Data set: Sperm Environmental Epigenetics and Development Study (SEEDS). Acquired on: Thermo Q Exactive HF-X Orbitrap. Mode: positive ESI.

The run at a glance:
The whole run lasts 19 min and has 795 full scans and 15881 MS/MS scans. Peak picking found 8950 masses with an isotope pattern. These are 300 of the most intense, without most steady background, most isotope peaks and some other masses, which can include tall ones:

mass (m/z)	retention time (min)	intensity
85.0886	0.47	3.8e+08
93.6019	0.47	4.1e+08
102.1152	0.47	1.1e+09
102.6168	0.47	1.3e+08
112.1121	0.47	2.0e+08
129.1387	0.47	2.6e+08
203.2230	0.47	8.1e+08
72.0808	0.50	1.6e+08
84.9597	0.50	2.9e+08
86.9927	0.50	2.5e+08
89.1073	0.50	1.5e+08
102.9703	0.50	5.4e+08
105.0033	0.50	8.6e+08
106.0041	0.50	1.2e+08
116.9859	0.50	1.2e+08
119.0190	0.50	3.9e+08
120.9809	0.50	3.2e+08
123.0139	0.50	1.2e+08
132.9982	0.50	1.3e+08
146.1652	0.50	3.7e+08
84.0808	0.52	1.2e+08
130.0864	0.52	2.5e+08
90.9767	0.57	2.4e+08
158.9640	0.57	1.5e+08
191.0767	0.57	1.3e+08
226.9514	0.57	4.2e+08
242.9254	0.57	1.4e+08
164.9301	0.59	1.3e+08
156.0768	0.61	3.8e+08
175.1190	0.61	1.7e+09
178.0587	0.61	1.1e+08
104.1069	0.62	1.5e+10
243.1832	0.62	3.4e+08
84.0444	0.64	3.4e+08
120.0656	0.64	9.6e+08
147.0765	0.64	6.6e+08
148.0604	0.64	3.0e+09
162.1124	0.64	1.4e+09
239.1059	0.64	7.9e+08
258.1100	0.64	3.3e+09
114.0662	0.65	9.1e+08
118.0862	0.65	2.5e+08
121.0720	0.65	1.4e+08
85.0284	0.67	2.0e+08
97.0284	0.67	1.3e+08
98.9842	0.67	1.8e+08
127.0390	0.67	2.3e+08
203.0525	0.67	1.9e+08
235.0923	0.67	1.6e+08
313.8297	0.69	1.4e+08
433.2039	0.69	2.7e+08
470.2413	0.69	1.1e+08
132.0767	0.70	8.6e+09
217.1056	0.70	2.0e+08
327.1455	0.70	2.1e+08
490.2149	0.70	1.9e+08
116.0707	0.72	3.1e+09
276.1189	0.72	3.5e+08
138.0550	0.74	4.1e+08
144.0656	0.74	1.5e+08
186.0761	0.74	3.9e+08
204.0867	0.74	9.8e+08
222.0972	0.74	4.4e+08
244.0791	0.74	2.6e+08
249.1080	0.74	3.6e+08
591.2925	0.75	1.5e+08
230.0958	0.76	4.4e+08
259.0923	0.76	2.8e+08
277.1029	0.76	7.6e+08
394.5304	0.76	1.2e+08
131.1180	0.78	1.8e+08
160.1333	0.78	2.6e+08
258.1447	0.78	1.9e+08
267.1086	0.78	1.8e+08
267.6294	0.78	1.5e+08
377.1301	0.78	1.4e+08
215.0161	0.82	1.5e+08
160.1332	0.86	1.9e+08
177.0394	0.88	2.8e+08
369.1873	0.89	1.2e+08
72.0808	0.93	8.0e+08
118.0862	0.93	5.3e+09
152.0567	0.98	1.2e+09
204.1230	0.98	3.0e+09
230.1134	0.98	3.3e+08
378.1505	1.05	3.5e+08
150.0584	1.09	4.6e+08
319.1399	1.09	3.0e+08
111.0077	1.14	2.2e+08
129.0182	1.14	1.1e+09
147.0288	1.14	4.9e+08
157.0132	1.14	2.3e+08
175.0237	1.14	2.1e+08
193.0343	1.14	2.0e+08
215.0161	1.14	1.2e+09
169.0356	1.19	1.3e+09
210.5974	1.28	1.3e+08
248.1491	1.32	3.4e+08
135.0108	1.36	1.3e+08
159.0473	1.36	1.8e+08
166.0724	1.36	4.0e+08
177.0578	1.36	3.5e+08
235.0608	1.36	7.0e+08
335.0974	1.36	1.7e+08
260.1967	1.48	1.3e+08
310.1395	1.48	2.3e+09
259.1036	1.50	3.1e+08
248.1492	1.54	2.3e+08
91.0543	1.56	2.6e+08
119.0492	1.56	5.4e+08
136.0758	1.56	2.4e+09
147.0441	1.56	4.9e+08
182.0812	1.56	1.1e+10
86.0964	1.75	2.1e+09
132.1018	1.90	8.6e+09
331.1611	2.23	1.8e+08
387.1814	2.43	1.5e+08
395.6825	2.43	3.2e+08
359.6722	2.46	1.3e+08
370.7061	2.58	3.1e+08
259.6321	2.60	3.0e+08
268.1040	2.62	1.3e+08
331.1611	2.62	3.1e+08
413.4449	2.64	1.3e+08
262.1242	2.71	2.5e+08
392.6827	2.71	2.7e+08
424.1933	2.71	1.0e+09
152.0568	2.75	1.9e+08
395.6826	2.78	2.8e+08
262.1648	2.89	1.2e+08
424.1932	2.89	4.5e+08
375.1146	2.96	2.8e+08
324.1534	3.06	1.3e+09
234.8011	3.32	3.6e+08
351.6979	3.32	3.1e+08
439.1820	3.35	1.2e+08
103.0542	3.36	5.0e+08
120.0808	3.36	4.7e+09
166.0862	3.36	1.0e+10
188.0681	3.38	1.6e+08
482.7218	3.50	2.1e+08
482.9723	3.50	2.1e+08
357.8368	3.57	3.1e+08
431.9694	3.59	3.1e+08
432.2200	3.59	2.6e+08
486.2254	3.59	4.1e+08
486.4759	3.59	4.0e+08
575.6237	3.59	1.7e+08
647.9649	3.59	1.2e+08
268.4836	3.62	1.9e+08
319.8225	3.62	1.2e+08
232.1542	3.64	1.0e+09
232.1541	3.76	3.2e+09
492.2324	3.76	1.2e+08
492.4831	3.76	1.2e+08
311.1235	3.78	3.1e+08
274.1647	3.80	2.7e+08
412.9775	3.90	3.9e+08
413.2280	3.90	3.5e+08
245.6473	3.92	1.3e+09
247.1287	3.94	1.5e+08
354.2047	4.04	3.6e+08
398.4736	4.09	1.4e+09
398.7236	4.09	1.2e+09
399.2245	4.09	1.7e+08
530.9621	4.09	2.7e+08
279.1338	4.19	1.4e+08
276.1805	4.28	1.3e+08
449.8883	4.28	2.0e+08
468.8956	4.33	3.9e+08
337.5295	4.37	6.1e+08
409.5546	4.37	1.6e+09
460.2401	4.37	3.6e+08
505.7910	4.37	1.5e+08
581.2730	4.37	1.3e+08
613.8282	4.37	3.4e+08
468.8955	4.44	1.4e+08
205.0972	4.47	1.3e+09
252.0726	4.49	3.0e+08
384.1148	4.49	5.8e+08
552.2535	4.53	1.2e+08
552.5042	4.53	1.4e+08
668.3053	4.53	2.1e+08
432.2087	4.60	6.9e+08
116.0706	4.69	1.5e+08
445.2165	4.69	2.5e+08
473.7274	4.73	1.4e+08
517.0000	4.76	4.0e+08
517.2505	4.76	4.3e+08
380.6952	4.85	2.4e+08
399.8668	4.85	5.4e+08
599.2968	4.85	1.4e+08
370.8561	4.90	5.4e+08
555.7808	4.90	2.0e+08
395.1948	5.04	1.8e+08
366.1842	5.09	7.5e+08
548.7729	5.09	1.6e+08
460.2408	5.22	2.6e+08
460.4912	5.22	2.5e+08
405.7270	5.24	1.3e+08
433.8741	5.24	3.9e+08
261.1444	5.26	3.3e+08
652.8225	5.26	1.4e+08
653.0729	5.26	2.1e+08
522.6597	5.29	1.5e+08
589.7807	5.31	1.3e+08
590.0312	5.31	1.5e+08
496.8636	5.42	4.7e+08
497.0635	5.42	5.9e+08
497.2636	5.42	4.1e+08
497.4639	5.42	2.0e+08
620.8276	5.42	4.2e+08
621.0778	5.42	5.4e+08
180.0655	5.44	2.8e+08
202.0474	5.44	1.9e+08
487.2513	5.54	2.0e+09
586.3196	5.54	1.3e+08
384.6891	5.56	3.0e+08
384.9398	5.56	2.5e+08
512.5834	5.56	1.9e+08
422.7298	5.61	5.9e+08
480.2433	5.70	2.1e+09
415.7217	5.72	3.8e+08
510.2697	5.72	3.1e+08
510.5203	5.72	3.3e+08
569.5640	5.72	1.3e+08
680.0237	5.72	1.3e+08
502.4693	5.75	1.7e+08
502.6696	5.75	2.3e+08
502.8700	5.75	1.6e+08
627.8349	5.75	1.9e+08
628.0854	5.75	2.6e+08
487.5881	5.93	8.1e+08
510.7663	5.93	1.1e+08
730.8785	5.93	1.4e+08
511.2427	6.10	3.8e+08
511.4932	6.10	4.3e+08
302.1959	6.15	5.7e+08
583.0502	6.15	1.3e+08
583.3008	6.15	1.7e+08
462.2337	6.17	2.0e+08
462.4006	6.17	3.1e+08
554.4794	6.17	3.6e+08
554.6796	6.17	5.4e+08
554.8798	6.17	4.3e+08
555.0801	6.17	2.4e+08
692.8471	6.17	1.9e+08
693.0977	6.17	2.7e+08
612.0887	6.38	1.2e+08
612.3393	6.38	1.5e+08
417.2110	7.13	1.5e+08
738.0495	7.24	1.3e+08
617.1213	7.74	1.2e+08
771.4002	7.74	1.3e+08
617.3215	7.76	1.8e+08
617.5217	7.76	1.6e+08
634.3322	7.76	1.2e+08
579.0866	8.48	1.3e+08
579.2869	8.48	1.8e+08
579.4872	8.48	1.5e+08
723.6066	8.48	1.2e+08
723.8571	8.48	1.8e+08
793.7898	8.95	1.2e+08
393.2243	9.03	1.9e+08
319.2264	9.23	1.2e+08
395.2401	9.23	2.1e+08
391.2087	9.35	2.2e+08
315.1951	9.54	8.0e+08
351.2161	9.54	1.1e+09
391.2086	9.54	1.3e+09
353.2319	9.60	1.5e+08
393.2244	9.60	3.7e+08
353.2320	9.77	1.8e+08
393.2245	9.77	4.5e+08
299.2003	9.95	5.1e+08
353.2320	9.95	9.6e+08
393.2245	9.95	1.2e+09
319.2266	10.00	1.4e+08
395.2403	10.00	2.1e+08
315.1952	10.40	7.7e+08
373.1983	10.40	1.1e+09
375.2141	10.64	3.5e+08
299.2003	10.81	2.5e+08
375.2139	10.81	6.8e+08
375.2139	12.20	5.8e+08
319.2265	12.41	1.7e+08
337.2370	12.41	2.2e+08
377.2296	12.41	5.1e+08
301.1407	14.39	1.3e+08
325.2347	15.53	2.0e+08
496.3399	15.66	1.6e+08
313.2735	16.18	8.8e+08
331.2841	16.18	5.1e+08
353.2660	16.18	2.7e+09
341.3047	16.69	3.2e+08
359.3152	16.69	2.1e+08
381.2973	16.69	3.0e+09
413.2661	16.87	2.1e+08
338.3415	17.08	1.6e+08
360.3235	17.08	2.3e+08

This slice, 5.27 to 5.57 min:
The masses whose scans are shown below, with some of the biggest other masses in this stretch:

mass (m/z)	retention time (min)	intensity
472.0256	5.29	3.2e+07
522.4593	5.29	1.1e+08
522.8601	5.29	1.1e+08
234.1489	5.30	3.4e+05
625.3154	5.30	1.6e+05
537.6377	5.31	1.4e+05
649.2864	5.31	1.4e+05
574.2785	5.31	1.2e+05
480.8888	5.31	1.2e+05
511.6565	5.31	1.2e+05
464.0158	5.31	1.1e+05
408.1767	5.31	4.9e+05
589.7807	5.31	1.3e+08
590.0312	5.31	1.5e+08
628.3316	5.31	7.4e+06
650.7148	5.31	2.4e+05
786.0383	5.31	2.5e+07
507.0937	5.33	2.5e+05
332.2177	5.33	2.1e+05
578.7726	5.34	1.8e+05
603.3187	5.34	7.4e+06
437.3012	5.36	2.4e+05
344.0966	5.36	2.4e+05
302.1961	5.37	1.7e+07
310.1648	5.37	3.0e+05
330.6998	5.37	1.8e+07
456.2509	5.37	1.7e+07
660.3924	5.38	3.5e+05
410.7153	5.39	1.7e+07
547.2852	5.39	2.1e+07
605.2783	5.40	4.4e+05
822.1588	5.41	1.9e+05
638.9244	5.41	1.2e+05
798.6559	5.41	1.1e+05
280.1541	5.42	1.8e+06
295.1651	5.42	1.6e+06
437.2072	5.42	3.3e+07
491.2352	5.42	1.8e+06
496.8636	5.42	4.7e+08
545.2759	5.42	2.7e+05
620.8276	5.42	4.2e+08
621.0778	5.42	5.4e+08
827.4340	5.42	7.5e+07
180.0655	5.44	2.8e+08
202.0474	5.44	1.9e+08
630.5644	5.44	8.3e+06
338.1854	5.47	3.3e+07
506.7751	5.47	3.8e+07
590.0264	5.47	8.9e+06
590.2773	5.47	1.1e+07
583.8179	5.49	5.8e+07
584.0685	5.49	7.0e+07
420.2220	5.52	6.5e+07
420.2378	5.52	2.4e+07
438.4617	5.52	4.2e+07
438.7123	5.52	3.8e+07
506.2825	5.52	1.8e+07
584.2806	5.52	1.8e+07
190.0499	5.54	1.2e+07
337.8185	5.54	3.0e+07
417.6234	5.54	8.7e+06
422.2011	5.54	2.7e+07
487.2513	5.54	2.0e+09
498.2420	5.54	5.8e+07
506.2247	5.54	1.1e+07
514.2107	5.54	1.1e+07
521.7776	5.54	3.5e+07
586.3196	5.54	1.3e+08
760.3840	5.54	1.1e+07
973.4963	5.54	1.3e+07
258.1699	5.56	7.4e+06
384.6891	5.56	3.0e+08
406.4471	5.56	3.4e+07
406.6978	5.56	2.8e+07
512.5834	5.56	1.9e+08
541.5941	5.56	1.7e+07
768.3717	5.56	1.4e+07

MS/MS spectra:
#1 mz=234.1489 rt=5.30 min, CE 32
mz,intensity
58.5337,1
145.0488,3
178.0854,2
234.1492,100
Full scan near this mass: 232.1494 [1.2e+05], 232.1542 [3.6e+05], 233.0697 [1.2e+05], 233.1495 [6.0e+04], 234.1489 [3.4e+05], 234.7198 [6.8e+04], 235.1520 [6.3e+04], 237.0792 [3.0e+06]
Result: Best ion formula, uncertain: C14H20NO2+. This scan alone may not settle the call.

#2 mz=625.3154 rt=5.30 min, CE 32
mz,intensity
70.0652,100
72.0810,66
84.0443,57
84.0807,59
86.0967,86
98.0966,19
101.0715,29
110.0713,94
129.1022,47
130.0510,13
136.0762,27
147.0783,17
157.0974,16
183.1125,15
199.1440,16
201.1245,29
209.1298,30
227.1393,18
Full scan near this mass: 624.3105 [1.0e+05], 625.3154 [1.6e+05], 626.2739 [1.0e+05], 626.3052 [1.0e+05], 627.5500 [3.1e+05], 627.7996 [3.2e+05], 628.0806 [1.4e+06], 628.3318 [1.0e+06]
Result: Fragments with one fitting formula: 157.0974 C7H13N2O2+, 136.0762 C8H10NO+, 129.1022 C6H13N2O+, 110.0713 C5H8N3+, 101.0715 C4H9N2O+, 98.0966 C6H12N+, 86.0967 C5H12N+, 84.0807 C5H10N+, 84.0443 C4H6NO+, 72.0810 C4H10N+, 70.0652 C4H8N+. Possible markers: 136.0762 (tyrosine immonium), 110.0713 (histidine immonium), 86.0967 (leucine or isoleucine immonium).

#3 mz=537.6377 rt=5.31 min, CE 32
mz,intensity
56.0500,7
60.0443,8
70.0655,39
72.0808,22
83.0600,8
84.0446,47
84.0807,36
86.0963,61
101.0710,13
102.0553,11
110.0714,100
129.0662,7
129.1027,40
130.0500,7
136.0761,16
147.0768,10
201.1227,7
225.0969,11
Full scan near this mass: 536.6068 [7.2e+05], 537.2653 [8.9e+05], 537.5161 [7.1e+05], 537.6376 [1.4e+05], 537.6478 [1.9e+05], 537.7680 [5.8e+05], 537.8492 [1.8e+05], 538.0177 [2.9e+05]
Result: Fragments with one fitting formula: 147.0768 C5H11N2O3+, 136.0761 C8H10NO+, 130.0500 C5H8NO3+, 129.1027 C6H13N2O+, 129.0662 C5H9N2O2+, 110.0714 C5H8N3+, 102.0553 C4H8NO2+, 101.0710 C4H9N2O+, 86.0963 C5H12N+, 84.0807 C5H10N+, 84.0446 C4H6NO+, 83.0600 C4H7N2+, 72.0808 C4H10N+, 70.0655 C4H8N+, 60.0443 C2H6NO+, 56.0500 C3H6N+. Possible markers: 136.0761 (tyrosine immonium), 110.0714 (histidine immonium), 86.0963 (leucine or isoleucine immonium). The spectrum may be mixed.

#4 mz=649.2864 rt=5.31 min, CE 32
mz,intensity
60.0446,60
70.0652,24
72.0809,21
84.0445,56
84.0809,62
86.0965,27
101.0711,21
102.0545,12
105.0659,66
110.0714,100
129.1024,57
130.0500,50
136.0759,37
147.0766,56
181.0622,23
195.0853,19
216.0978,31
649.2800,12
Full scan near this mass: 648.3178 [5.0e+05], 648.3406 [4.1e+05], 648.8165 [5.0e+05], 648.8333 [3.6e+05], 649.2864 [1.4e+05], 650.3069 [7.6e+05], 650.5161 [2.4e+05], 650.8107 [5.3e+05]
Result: Fragments with one fitting formula: 147.0766 C5H11N2O3+, 136.0759 C8H10NO+, 130.0500 C5H8NO3+, 129.1024 C6H13N2O+, 110.0714 C5H8N3+, 105.0659 C3H9N2O2+, 102.0545 C4H8NO2+, 101.0711 C4H9N2O+, 86.0965 C5H12N+, 84.0809 C5H10N+, 84.0445 C4H6NO+, 72.0809 C4H10N+, 70.0652 C4H8N+, 60.0446 C2H6NO+. Possible markers: 136.0759 (tyrosine immonium), 110.0714 (histidine immonium), 86.0965 (leucine or isoleucine immonium). The spectrum may be mixed.

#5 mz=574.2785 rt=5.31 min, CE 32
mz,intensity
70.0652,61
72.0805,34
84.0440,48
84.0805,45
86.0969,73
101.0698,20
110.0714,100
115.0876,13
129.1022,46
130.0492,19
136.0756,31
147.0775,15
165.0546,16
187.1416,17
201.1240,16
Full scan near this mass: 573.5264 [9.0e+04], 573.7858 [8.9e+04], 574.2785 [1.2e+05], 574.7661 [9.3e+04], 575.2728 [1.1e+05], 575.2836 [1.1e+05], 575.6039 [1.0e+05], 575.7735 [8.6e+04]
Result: Fragments with one fitting formula: 136.0756 C8H10NO+, 129.1022 C6H13N2O+, 110.0714 C5H8N3+, 86.0969 C5H12N+, 84.0805 C5H10N+, 84.0440 C4H6NO+, 72.0805 C4H10N+, 70.0652 C4H8N+. Possible markers: 136.0756 (tyrosine immonium), 110.0714 (histidine immonium), 86.0969 (leucine or isoleucine immonium). The spectrum may be mixed.

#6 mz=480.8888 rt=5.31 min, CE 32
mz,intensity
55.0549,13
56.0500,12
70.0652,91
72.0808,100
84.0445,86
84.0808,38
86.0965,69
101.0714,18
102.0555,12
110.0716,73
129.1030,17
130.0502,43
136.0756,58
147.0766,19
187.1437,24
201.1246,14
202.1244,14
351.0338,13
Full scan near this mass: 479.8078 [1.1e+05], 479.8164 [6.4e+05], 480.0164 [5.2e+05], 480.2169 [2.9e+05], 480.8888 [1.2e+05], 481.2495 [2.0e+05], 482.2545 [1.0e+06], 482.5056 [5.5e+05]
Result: Fragments with one fitting formula: 147.0766 C5H11N2O3+, 136.0756 C8H10NO+, 130.0502 C5H8NO3+, 110.0716 C5H8N3+, 102.0555 C4H8NO2+, 101.0714 C4H9N2O+, 86.0965 C5H12N+, 84.0808 C5H10N+, 84.0445 C4H6NO+, 72.0808 C4H10N+, 70.0652 C4H8N+, 56.0500 C3H6N+. Possible markers: 136.0756 (tyrosine immonium), 110.0716 (histidine immonium), 86.0965 (leucine or isoleucine immonium). The spectrum may be mixed.

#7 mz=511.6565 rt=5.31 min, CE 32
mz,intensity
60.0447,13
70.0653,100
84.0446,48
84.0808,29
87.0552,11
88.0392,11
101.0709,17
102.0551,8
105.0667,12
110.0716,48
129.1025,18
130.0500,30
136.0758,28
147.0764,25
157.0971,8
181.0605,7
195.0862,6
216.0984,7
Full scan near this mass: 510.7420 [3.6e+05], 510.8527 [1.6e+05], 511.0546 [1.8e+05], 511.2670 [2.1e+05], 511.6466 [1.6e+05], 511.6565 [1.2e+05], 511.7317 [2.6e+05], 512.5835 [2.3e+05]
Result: Fragments with one fitting formula: 157.0971 C7H13N2O2+, 147.0764 C5H11N2O3+, 136.0758 C8H10NO+, 130.0500 C5H8NO3+, 129.1025 C6H13N2O+, 110.0716 C5H8N3+, 102.0551 C4H8NO2+, 101.0709 C4H9N2O+, 88.0392 C3H6NO2+, 87.0552 C3H7N2O+, 84.0808 C5H10N+, 84.0446 C4H6NO+, 70.0653 C4H8N+, 60.0447 C2H6NO+. Possible markers: 136.0758 (tyrosine immonium), 110.0716 (histidine immonium), 84.0808 (lysine or pipecolate immonium). The spectrum may be mixed.

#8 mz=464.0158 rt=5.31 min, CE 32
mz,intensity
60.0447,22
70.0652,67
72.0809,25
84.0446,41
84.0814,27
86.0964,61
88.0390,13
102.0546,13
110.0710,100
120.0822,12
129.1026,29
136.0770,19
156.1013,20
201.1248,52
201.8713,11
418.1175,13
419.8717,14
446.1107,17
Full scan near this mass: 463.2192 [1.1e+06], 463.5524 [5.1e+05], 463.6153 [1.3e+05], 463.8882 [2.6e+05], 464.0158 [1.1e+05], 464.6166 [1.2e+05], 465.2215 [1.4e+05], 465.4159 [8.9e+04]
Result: Fragments with one fitting formula: 129.1026 C6H13N2O+, 110.0710 C5H8N3+, 102.0546 C4H8NO2+, 88.0390 C3H6NO2+, 86.0964 C5H12N+, 84.0446 C4H6NO+, 72.0809 C4H10N+, 70.0652 C4H8N+, 60.0447 C2H6NO+. Possible markers: 110.0710 (histidine immonium), 86.0964 (leucine or isoleucine immonium), 84.0446 (glutamate or glutamine fragment). The spectrum may be mixed.

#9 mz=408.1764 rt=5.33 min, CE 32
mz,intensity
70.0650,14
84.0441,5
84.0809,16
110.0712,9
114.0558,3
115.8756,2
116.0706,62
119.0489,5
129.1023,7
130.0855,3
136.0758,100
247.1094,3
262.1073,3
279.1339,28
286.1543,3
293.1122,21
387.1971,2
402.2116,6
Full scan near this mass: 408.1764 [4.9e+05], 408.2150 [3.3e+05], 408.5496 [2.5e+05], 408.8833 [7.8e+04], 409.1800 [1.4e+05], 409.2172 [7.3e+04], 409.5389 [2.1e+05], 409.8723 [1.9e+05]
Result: Ion C19H26N3O7+, likely [M+H]+ of C19H25N3O7; structure open. Confidence 0.99. Likely class: Carboxylic acids and derivatives.
Structure candidates for C19H25N3O7 [M+H]+, most likely first:
0.13 NC(CCC(=O)NC(Cc1ccc(O)cc1)C(=O)N1CCCC1C(=O)O)C(=O)O (in silico)
0.04 Tyr-Glu-Pro, NC(Cc1ccc(O)cc1)C(=O)NC(CCC(=O)O)C(=O)N1CCCC1C(=O)O
0.83 none of these
Assigned peaks:
m/z 70.0650 C4H8N+
m/z 84.0441 C4H6NO+
m/z 84.0809 C5H10N+
m/z 110.0712 C5H8N3+
m/z 116.0706 C5H10NO2+
m/z 119.0489 C8H7O+
m/z 129.1023 C6H13N2O+
m/z 136.0758 C8H10NO+
m/z 279.1339 C14H19N2O4+ loss of C5H7NO3

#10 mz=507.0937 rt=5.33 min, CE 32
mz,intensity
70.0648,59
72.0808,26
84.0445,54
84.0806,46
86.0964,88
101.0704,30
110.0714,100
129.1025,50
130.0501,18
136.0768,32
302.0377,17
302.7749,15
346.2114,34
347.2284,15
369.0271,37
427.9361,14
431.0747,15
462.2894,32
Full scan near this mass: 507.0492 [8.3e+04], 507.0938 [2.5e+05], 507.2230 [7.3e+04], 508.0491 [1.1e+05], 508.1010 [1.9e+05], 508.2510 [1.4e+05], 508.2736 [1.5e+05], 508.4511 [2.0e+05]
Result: Fragments with one fitting formula: 130.0501 C5H8NO3+, 129.1025 C6H13N2O+, 110.0714 C5H8N3+, 101.0704 C4H9N2O+, 86.0964 C5H12N+, 84.0806 C5H10N+, 84.0445 C4H6NO+, 72.0808 C4H10N+, 70.0648 C4H8N+. Possible markers: 110.0714 (histidine immonium), 86.0964 (leucine or isoleucine immonium), 84.0806 (lysine or pipecolate immonium).

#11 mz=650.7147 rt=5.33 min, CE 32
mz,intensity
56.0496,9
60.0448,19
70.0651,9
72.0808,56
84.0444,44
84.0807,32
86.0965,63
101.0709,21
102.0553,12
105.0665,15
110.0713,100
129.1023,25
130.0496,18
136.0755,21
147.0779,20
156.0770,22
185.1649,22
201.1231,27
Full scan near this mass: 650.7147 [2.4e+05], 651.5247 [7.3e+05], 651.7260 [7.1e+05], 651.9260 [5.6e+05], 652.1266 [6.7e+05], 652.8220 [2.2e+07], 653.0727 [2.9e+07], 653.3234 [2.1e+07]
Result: Fragments with one fitting formula: 156.0770 C6H10N3O2+, 136.0755 C8H10NO+, 130.0496 C5H8NO3+, 129.1023 C6H13N2O+, 110.0713 C5H8N3+, 105.0665 C3H9N2O2+, 102.0553 C4H8NO2+, 101.0709 C4H9N2O+, 86.0965 C5H12N+, 84.0807 C5H10N+, 84.0444 C4H6NO+, 72.0808 C4H10N+, 70.0651 C4H8N+, 60.0448 C2H6NO+, 56.0496 C3H6N+. Possible markers: 136.0755 (tyrosine immonium), 110.0713 (histidine immonium), 86.0965 (leucine or isoleucine immonium).

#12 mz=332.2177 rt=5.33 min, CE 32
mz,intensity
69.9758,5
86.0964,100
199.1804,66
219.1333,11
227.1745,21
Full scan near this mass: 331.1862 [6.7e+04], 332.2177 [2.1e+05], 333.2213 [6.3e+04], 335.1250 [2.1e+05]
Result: Ion C15H30N3O5+, likely [M+H]+ of C15H29N3O5; structure open. Confidence 1.00.
Assigned peaks:
m/z 86.0964 C5H12N+
m/z 199.1804 C11H23N2O+ loss of C4H7NO4
m/z 219.1333 C9H19N2O4+ loss of C6H11NO

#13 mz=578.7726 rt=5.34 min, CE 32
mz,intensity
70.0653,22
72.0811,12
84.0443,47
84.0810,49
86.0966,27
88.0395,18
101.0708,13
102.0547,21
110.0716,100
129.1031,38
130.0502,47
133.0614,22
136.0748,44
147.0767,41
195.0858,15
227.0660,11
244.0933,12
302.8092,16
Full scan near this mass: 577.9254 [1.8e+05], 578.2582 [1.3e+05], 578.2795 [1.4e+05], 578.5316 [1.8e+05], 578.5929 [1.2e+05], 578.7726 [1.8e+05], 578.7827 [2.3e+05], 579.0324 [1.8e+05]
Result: Fragments with one fitting formula: 147.0767 C5H11N2O3+, 130.0502 C5H8NO3+, 110.0716 C5H8N3+, 102.0547 C4H8NO2+, 101.0708 C4H9N2O+, 88.0395 C3H6NO2+, 86.0966 C5H12N+, 84.0810 C5H10N+, 84.0443 C4H6NO+, 72.0811 C4H10N+, 70.0653 C4H8N+. Possible markers: 110.0716 (histidine immonium), 86.0966 (leucine or isoleucine immonium), 84.0810 (lysine or pipecolate immonium). The spectrum may be mixed.

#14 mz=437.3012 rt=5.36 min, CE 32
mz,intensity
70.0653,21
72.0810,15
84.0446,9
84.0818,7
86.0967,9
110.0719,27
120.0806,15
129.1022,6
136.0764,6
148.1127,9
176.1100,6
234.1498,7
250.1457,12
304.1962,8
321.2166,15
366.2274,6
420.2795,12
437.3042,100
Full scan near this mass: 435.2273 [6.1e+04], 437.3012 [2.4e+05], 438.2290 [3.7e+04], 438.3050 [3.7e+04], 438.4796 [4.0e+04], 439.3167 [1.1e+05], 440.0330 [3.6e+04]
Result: Fragments with one fitting formula: 148.1127 C10H14N+, 129.1022 C6H13N2O+, 120.0806 C8H10N+, 86.0967 C5H12N+, 84.0446 C4H6NO+, 72.0810 C4H10N+, 70.0653 C4H8N+. Possible markers: 120.0806 (phenylalanine immonium), 86.0967 (leucine or isoleucine immonium), 84.0446 (glutamate or glutamine fragment).

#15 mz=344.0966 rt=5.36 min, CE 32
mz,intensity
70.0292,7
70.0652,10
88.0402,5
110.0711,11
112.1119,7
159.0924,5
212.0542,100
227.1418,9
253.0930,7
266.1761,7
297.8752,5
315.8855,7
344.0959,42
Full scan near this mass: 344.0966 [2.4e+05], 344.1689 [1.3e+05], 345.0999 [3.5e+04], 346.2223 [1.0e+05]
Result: Losses from the precursor: C5H8O4 to 212.0542. Fragments with one fitting formula: 112.1119 C7H14N+, 110.0711 C5H8N3+, 70.0652 C4H8N+, 70.0292 C3H4NO+.

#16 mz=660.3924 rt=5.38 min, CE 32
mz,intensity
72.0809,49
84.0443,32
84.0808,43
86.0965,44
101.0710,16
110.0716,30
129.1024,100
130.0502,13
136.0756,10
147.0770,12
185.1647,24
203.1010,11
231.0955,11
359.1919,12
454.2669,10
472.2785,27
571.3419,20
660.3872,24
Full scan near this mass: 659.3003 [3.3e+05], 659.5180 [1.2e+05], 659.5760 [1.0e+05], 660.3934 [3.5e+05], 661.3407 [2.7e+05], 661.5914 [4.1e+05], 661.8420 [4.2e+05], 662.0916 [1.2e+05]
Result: Ion C29H54N7O10+, likely [M+H]+ of C29H53N7O10; structure open. Confidence 0.99. Likely class: Carboxylic acids and derivatives.
Assigned peaks:
m/z 72.0809 C4H10N+
m/z 84.0443 C4H6NO+
m/z 84.0808 C5H10N+
m/z 86.0965 C5H12N+
m/z 101.0710 C4H9N2O+
m/z 110.0716 C5H8N3+
m/z 129.1024 C6H13N2O+
m/z 130.0502 C5H8NO3+
m/z 136.0756 C8H10NO+
m/z 147.0770 C5H11N2O3+
m/z 185.1647 C10H21N2O+
m/z 231.0955 C7H13N5O4+•
m/z 454.2669 C21H36N5O6+
m/z 660.3872 C29H54N7O10+ (precursor)

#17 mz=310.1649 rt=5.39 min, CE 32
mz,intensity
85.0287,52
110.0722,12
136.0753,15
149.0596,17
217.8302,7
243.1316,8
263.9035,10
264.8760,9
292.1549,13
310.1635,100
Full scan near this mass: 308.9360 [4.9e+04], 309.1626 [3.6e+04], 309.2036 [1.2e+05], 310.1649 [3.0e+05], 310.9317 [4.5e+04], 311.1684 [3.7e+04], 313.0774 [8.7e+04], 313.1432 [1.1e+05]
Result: Level 4: C16H24NO5+.
Assigned peaks:
m/z 85.0287 C4H5O2+
m/z 136.0753 C8H10NO+ loss of C8H14O4
m/z 149.0596 C9H9O2+ loss of C7H15NO3
m/z 292.1549 C16H22NO4+ loss of H2O
m/z 310.1635 C16H24NO5+ (precursor)

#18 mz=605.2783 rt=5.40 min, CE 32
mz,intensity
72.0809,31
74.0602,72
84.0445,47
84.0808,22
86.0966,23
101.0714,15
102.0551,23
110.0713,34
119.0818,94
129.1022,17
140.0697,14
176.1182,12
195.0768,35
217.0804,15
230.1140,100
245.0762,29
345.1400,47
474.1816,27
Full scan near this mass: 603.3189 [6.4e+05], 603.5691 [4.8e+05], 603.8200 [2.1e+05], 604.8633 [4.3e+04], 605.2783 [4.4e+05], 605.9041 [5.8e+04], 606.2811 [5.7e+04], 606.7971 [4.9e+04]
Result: Ion C24H41N6O12+, likely [M+H]+ of C24H40N6O12; structure open. Confidence 0.98. Likely class: Carboxylic acids and derivatives.
Assigned peaks:
m/z 72.0809 C4H10N+
m/z 74.0602 C3H8NO+
m/z 84.0445 C4H6NO+
m/z 84.0808 C5H10N+
m/z 86.0966 C5H12N+
m/z 101.0714 C4H9N2O+
m/z 102.0551 C4H8NO2+
m/z 110.0713 C5H8N3+
m/z 119.0818 C4H11N2O2+
m/z 129.1022 C6H13N2O+
m/z 176.1182 C10H14N3+
m/z 195.0768 C9H11N2O3+
m/z 217.0804 C6H11N5O4+•
m/z 230.1140 C9H16N3O4+
m/z 245.0762 C9H13N2O6+
m/z 474.1816 C18H28N5O10+ loss of C6H13NO2

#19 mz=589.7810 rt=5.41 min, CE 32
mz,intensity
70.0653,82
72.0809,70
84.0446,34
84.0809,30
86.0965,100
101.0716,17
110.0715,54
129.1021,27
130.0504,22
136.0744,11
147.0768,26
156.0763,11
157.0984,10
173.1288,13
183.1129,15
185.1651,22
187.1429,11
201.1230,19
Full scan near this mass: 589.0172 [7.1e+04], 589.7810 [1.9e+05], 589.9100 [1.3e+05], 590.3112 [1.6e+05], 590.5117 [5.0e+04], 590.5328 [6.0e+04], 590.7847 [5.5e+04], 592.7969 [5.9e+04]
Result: Likely multiply charged ion. Another ion of the same compound would help confirm this. Confidence 0.90. The spectrum may be mixed.

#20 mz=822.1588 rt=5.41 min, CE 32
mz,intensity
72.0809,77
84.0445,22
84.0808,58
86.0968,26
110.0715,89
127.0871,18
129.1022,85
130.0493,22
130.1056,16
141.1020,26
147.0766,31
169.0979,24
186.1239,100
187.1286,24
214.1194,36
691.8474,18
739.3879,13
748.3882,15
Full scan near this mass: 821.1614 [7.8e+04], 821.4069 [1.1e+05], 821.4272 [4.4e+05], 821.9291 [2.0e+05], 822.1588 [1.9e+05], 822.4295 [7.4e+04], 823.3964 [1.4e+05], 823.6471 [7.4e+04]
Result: Fragments with one fitting formula: 169.0979 C8H13N2O2+, 147.0766 C5H11N2O3+, 141.1020 C7H13N2O+, 129.1022 C6H13N2O+, 127.0871 C6H11N2O+, 110.0715 C5H8N3+, 86.0968 C5H12N+, 84.0808 C5H10N+, 84.0445 C4H6NO+, 72.0809 C4H10N+. Possible markers: 110.0715 (histidine immonium), 86.0968 (leucine or isoleucine immonium), 84.0808 (lysine or pipecolate immonium). The spectrum may be mixed.

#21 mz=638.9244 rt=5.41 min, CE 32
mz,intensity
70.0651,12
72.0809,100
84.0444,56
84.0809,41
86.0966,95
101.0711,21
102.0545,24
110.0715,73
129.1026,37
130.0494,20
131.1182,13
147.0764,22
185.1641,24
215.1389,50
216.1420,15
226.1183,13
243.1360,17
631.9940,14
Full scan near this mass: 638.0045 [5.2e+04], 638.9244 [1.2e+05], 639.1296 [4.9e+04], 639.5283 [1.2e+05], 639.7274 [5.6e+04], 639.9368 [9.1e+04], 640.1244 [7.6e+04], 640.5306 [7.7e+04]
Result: Fragments with one fitting formula: 147.0764 C5H11N2O3+, 131.1182 C6H15N2O+, 130.0494 C5H8NO3+, 129.1026 C6H13N2O+, 110.0715 C5H8N3+, 102.0545 C4H8NO2+, 101.0711 C4H9N2O+, 86.0966 C5H12N+, 84.0809 C5H10N+, 84.0444 C4H6NO+, 72.0809 C4H10N+, 70.0651 C4H8N+. Possible markers: 110.0715 (histidine immonium), 86.0966 (leucine or isoleucine immonium), 84.0809 (lysine or pipecolate immonium). The spectrum may be mixed.

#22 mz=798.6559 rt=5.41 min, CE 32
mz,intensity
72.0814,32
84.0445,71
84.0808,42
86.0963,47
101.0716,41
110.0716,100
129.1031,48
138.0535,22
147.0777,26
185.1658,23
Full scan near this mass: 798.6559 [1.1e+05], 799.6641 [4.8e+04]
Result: Fragments with one fitting formula: 110.0716 C5H8N3+, 86.0963 C5H12N+, 84.0808 C5H10N+, 84.0445 C4H6NO+. Possible markers: 110.0716 (histidine immonium), 86.0963 (leucine or isoleucine immonium), 84.0808 (lysine or pipecolate immonium).

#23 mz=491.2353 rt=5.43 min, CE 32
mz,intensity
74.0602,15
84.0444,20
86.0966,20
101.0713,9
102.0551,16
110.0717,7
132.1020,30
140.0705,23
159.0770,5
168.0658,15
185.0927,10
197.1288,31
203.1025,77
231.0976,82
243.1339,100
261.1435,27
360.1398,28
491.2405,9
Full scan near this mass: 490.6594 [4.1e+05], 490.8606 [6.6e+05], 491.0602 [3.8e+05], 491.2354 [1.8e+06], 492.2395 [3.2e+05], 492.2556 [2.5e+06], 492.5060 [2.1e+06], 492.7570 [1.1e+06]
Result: Ion C20H35N4O10+, likely [M+H]+ of C20H34N4O10; structure open. Confidence 0.99. Likely class: Polypeptides.
Structure candidates for C20H34N4O10 [M+H]+, most likely first:
0.09 CC(C)CC(NC(=O)C(CCC(=O)O)NC(=O)C(CCC(=O)O)NC(=O)C(N)C(C)O)C(=O)O (in silico)
0.03 CCC(C)C(NC(=O)C(CCC(=O)O)NC(=O)C(CCC(=O)O)NC(=O)C(N)C(C)O)C(=O)O (in silico)
0.88 none of these
Assigned peaks:
m/z 74.0602 C3H8NO+
m/z 84.0444 C4H6NO+
m/z 86.0966 C5H12N+
m/z 101.0713 C4H9N2O+
m/z 102.0551 C4H8NO2+
m/z 110.0717 C5H8N3+
m/z 132.1020 C6H14NO2+
m/z 140.0705 C7H10NO2+
m/z 159.0770 C6H11N2O3+
m/z 168.0658 C8H10NO3+
m/z 185.0927 C8H13N2O3+
m/z 197.1288 C10H17N2O2+
m/z 203.1025 C8H15N2O4+
m/z 231.0976 C9H15N2O5+
m/z 243.1339 C11H19N2O4+
m/z 360.1398 C14H22N3O8+ loss of C6H13NO2
m/z 491.2405 C20H35N4O10+ (precursor)

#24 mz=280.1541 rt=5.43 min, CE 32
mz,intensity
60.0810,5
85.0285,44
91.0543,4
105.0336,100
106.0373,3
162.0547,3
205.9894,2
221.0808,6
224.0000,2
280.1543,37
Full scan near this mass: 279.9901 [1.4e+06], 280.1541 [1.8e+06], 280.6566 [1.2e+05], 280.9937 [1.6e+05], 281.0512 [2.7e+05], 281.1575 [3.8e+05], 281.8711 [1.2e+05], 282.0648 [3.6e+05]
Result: The ion is C15H22NO4+. Confidence 1.00.
Assigned peaks:
m/z 60.0810 C3H10N+
m/z 85.0285 C4H5O2+ loss of C11H17NO2
m/z 105.0336 C7H5O+ loss of C8H17NO3
m/z 221.0808 C12H13O4+ loss of C3H9N
m/z 280.1543 C15H22NO4+ (precursor)

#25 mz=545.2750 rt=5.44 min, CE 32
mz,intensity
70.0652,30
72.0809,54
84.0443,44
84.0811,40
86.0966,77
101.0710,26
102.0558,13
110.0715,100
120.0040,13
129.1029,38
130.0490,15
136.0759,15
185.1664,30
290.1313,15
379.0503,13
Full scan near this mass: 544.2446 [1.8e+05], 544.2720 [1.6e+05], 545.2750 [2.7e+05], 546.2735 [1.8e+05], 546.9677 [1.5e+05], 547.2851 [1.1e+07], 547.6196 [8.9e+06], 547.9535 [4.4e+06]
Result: Fragments with one fitting formula: 136.0759 C8H10NO+, 110.0715 C5H8N3+, 101.0710 C4H9N2O+, 86.0966 C5H12N+, 84.0811 C5H10N+, 84.0443 C4H6NO+, 72.0809 C4H10N+, 70.0652 C4H8N+. Possible markers: 136.0759 (tyrosine immonium), 110.0715 (histidine immonium), 86.0966 (leucine or isoleucine immonium).

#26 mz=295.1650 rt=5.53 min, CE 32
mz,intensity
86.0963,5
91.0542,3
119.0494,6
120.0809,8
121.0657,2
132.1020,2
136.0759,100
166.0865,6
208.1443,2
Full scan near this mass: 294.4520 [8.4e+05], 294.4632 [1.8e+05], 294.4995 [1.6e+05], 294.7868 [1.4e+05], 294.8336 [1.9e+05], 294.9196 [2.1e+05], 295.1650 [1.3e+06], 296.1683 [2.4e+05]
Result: Level 2: H-Tyr-Leu-OH | C15H22N2O4 | [M+H]+ | CC(C)CC(NC(=O)C(N)Cc1ccc(O)cc1)C(=O)O The spectrum does not separate it from H-Tyr-Ile-OH (CCC(C)C(NC(=O)C(N)Cc1ccc(O)cc1)C(=O)O). Belongs to Carboxylic acids and derivatives.
Assigned peaks:
m/z 86.0963 C5H12N+
m/z 91.0542 C7H7+
m/z 119.0494 C8H7O+ loss of C7H16N2O3
m/z 120.0809 C8H10N+ loss of C7H13NO4
m/z 121.0657 C8H9O+ loss of C7H14N2O3
m/z 132.1020 C6H14NO2+ loss of C9H9NO2
m/z 136.0759 C8H10NO+ loss of C7H13NO3
m/z 166.0865 C9H12NO2+ loss of C6H11NO2

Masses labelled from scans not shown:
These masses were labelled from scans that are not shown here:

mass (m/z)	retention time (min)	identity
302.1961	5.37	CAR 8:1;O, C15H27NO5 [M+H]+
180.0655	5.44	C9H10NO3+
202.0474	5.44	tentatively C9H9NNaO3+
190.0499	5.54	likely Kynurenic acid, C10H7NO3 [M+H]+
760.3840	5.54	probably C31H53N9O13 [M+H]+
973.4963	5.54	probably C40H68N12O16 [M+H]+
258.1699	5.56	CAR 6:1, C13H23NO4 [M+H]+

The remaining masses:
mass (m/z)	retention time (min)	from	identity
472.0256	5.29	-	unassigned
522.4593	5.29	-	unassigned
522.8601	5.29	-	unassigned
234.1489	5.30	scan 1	tentatively C14H20NO2+
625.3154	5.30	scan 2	unassigned
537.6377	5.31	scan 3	unassigned
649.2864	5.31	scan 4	unassigned
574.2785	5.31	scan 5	unassigned
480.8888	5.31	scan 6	unassigned
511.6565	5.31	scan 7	unassigned
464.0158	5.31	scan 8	unassigned
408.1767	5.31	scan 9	probably C19H25N3O7 [M+H]+
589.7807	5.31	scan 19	probably a multiply charged ion
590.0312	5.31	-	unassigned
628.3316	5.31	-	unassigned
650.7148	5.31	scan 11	unassigned
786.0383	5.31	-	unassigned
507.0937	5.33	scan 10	unassigned
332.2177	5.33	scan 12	probably C15H29N3O5 [M+H]+
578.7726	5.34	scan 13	unassigned
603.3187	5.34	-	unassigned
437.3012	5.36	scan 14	unassigned
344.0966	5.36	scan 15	unassigned
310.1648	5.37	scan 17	C16H24NO5+
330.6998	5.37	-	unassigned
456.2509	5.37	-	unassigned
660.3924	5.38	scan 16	probably C29H53N7O10 [M+H]+
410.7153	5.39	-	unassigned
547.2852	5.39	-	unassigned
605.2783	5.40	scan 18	probably C24H40N6O12 [M+H]+
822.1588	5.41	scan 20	unassigned
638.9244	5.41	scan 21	unassigned
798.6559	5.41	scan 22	unassigned
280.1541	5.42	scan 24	C15H22NO4+
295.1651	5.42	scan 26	putatively H-Tyr-Leu-OH or an isomer, C15H22N2O4 [M+H]+
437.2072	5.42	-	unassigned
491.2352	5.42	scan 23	probably C20H34N4O10 [M+H]+
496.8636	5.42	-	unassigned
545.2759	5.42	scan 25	unassigned
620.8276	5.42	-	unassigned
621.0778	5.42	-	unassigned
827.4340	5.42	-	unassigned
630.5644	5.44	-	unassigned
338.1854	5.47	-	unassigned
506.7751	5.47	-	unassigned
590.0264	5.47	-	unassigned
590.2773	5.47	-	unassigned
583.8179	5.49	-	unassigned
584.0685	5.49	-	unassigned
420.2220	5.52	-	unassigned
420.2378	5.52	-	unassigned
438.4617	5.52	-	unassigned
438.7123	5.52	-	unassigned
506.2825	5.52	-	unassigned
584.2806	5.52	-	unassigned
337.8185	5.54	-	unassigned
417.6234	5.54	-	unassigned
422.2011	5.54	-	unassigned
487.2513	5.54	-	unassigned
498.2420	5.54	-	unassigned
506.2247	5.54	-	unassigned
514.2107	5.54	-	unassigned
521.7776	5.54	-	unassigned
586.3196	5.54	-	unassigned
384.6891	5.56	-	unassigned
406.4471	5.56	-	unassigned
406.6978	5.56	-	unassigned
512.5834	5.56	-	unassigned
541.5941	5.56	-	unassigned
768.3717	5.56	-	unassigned